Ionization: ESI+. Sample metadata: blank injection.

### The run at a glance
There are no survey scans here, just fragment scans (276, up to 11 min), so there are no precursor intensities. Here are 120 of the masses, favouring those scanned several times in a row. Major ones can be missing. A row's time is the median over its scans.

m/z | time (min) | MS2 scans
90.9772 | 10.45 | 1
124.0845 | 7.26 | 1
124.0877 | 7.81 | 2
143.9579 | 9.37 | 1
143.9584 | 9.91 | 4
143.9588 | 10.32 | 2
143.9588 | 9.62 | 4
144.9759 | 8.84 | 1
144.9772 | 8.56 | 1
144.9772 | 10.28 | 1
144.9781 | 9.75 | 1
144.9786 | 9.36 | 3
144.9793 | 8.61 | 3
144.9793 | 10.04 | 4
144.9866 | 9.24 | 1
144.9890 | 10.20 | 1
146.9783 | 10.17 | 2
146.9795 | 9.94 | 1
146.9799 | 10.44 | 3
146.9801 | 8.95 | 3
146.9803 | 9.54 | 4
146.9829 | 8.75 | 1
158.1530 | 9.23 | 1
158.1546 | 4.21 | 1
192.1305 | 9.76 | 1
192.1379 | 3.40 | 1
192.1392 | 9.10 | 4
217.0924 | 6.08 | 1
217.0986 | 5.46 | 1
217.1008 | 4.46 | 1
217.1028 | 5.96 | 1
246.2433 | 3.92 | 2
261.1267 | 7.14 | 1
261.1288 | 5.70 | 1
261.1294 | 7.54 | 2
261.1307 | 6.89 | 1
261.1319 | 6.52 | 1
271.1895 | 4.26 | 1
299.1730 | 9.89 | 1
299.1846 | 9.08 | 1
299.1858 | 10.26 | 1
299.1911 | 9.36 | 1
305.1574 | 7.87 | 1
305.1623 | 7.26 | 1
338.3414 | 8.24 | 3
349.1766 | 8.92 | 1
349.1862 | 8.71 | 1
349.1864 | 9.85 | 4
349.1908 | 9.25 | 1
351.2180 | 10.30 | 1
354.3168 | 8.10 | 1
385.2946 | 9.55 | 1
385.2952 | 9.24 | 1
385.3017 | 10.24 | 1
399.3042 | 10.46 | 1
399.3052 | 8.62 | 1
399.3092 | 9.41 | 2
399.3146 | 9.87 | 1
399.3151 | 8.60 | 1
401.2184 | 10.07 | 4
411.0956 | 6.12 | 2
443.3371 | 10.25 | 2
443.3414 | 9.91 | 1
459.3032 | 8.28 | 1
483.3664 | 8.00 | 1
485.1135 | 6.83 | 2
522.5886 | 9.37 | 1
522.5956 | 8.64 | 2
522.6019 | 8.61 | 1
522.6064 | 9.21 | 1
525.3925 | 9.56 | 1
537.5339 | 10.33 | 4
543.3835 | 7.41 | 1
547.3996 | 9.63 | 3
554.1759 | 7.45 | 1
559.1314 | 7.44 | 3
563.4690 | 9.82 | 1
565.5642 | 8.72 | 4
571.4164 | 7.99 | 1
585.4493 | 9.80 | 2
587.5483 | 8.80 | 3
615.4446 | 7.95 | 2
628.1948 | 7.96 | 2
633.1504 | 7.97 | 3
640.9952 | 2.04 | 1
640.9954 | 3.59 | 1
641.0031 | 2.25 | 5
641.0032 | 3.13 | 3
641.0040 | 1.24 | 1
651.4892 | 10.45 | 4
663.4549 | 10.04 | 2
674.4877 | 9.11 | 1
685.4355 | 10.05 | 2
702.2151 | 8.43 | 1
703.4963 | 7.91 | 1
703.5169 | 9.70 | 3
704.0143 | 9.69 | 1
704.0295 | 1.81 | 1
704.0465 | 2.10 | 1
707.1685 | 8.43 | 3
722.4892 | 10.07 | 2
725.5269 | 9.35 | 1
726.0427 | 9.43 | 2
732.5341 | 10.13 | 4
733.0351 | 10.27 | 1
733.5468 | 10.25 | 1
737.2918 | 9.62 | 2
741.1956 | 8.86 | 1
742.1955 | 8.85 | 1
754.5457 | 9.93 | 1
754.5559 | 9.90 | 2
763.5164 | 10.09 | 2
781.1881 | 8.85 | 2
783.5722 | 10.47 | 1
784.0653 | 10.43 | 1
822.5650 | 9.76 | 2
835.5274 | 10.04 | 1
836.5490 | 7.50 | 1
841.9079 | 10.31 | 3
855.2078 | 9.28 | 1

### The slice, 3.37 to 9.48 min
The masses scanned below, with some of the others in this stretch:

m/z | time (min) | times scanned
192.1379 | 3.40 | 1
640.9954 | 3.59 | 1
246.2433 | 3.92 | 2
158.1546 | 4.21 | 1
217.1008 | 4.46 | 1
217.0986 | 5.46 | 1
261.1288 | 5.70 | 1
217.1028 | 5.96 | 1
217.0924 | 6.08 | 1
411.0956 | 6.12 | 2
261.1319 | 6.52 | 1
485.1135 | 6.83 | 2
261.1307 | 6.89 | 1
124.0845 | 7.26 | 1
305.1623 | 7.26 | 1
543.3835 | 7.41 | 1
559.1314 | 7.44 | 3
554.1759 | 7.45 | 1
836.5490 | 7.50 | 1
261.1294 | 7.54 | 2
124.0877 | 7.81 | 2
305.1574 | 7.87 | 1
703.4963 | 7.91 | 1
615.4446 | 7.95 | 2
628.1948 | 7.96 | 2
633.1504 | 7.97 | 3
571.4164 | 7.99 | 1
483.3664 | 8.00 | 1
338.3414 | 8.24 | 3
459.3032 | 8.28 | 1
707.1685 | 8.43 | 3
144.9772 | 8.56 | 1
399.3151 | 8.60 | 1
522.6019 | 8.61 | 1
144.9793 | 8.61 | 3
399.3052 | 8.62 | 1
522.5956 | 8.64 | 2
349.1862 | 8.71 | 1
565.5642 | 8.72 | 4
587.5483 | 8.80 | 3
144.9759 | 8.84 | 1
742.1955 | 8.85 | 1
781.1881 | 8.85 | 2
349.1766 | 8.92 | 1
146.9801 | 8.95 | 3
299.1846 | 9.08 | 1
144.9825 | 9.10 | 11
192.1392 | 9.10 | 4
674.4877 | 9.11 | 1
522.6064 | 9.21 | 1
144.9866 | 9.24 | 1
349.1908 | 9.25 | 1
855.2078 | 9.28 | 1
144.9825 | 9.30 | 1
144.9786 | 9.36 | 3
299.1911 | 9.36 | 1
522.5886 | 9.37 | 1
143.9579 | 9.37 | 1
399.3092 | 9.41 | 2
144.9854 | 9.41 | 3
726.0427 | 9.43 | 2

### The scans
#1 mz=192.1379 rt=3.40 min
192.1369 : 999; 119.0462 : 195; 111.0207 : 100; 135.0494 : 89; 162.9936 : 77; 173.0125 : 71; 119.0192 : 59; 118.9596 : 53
Tentative composition C12H18NO+.

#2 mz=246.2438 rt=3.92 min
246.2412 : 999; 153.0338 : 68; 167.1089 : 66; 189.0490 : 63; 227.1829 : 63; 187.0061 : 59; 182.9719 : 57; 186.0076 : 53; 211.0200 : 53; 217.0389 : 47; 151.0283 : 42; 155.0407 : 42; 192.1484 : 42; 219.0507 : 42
Tentative composition C14H32NO2+. This scan alone may not settle the call.

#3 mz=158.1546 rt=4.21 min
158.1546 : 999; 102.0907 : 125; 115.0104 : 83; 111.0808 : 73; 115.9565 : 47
Tentative composition C9H20NO+. This scan alone may not settle the call.

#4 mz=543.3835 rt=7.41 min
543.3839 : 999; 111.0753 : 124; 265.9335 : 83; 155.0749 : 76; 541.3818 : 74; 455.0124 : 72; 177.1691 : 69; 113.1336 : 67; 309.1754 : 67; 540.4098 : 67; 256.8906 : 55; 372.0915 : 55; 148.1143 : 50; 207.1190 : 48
Tentative composition C28H56NaO8+. Another ion of the same compound would help confirm this.

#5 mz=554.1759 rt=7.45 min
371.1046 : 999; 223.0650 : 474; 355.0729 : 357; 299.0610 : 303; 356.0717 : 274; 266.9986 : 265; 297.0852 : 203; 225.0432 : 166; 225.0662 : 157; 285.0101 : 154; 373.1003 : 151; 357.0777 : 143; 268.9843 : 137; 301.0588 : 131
Likely siloxane background ion. This scan alone may not settle the call. Estimated probability 0.93.

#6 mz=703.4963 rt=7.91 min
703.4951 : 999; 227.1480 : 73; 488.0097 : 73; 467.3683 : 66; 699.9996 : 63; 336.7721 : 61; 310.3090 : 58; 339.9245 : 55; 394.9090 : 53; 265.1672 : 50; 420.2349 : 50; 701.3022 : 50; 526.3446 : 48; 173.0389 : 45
Tentative composition C36H72NaO11+. This scan alone may not settle the call.

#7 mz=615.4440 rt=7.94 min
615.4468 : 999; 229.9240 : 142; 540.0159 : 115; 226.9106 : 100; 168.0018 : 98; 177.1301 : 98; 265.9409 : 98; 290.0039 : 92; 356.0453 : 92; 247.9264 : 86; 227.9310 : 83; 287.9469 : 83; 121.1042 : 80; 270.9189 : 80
The ion is C32H64NaO9+. Another ion of the same compound would help confirm this.

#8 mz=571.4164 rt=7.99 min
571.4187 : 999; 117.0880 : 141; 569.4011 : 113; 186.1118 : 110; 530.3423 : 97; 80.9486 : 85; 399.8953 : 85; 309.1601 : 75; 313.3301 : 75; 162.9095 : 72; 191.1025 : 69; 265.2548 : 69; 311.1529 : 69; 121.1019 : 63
Tentative composition C30H60NaO8+. Another ion of the same compound would help confirm this.

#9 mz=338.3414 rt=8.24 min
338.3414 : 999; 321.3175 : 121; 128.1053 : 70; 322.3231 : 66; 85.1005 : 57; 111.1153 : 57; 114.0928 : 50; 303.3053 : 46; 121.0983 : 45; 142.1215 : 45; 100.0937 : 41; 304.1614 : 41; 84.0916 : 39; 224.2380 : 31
The ion is C22H44NO+.

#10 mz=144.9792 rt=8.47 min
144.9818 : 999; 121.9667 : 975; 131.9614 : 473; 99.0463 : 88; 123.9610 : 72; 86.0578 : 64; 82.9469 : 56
Likely inorganic or metal-containing ion. Estimated probability 0.80.

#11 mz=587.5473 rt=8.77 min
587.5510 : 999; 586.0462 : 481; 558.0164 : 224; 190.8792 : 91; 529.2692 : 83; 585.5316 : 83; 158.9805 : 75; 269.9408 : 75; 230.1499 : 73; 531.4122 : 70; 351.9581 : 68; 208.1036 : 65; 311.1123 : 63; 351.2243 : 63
Tentative composition C36H72N2NaO2+. Another ion of the same compound would help confirm this.

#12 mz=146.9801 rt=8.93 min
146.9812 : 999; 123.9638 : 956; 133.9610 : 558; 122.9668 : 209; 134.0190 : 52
Likely inorganic or metal-containing ion. Estimated probability 0.80.

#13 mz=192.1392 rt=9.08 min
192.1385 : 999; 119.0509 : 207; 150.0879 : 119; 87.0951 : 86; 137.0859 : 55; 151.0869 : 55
Tentative composition C12H18NO+. This scan alone may not settle the call.

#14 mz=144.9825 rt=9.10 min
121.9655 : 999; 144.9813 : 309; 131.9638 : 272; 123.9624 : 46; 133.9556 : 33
Likely inorganic or metal-containing ion. Estimated probability 0.80.

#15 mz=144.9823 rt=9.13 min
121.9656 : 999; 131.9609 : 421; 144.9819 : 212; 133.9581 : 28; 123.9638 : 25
Likely inorganic or metal-containing ion. Estimated probability 0.80.

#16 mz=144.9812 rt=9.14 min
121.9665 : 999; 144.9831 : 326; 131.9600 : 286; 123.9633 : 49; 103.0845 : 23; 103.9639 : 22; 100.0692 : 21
Likely inorganic or metal-containing ion. Estimated probability 0.80.

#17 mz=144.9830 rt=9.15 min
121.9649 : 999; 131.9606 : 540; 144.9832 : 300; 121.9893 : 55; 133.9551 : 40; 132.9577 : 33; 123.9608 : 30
Likely inorganic or metal-containing ion. Estimated probability 0.80.

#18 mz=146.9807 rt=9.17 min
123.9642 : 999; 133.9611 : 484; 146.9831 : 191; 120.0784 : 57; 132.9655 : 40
Likely inorganic or metal-containing ion. Estimated probability 0.80.

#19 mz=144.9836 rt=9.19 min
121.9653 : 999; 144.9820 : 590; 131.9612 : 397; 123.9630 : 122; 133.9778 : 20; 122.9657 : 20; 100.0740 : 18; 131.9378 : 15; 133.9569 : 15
Tentative composition C5H2N2NaS+. This scan alone may not settle the call. Some main peaks are unassigned, so the spectrum may be mixed.

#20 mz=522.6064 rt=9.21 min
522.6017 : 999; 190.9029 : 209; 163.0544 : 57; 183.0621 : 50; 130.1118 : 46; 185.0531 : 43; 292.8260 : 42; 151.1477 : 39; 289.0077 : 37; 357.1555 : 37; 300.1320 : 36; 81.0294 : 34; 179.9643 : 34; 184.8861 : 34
No annotation.

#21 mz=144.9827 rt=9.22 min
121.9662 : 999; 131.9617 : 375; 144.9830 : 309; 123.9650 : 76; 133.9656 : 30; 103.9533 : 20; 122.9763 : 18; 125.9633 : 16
Likely inorganic or metal-containing ion. Estimated probability 0.80.

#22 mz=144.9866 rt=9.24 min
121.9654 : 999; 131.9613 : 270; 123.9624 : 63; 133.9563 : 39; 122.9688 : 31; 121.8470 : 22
Likely inorganic or metal-containing ion. Estimated probability 0.80.

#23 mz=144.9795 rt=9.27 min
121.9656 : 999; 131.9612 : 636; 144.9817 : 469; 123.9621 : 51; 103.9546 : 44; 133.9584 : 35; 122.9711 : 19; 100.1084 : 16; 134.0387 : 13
Likely inorganic or metal-containing ion. Estimated probability 0.80.

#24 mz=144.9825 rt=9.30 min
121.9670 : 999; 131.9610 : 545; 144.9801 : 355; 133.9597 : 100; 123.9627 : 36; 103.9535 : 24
Likely inorganic or metal-containing ion. Estimated probability 0.80.

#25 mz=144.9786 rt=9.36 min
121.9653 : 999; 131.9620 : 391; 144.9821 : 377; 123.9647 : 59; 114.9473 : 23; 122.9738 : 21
Likely inorganic or metal-containing ion. Estimated probability 0.80.

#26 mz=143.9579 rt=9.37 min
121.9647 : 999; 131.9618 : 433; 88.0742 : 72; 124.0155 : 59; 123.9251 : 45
Likely inorganic or metal-containing ion. This scan alone may not settle the call. Estimated probability 0.78.

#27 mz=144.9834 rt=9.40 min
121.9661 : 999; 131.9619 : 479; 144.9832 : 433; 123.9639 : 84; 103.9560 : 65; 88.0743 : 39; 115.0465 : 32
Likely inorganic or metal-containing ion. Estimated probability 0.80.

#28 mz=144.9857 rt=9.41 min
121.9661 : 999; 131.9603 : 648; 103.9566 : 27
Likely chromium adduct ion: CrC2H7NO3+. Estimated probability 0.86.

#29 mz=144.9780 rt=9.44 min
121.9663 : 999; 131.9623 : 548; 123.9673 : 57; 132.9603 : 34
Likely inorganic or metal-containing ion. Estimated probability 0.80.

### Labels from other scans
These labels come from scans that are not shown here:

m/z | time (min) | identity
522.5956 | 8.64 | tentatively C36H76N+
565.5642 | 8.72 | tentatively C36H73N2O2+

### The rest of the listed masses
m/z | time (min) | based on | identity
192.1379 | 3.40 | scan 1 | tentatively C12H18NO+
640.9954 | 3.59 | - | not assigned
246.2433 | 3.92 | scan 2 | tentatively C14H32NO2+
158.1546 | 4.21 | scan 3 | tentatively C9H20NO+
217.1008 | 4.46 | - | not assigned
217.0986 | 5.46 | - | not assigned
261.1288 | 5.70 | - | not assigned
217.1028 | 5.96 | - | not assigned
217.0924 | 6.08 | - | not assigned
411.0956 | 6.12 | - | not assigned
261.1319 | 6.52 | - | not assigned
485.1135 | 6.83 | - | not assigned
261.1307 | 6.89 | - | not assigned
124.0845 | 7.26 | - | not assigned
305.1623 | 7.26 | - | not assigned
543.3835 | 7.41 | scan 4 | tentatively C28H56NaO8+
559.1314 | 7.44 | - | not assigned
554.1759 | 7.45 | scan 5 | probably a siloxane background ion
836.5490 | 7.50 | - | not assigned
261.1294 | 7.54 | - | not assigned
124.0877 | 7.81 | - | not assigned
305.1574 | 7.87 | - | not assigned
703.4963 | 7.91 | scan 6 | tentatively C36H72NaO11+
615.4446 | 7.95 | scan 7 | probably C32H64NaO9+
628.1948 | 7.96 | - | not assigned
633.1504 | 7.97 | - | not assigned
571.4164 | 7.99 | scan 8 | tentatively C30H60NaO8+
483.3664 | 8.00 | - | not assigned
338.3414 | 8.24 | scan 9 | probably C22H44NO+
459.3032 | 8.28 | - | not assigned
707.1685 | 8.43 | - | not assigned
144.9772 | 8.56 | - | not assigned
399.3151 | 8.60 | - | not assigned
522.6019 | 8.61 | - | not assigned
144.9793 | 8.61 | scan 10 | probably an inorganic or metal-containing ion
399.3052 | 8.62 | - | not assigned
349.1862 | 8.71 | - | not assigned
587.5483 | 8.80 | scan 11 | tentatively C36H72N2NaO2+
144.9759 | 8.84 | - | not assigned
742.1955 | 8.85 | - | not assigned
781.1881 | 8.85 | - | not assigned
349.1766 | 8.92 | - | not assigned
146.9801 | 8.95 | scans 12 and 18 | probably an inorganic or metal-containing ion
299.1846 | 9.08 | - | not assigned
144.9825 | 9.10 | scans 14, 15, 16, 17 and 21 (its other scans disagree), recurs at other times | probably an inorganic or metal-containing ion (perhaps background, or a peak's tail)
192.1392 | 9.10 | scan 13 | tentatively C12H18NO+
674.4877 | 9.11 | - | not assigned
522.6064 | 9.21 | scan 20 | not assigned
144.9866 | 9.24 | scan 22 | probably an inorganic or metal-containing ion
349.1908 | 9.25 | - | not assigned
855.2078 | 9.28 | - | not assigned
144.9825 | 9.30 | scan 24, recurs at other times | probably an inorganic or metal-containing ion (perhaps background, or a peak's tail)
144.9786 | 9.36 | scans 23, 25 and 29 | probably an inorganic or metal-containing ion
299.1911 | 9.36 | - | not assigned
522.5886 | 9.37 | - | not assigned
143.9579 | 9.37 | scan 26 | probably an inorganic or metal-containing ion
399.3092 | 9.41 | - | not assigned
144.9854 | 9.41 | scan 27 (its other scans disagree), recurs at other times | probably an inorganic or metal-containing ion (perhaps background, or a peak's tail)
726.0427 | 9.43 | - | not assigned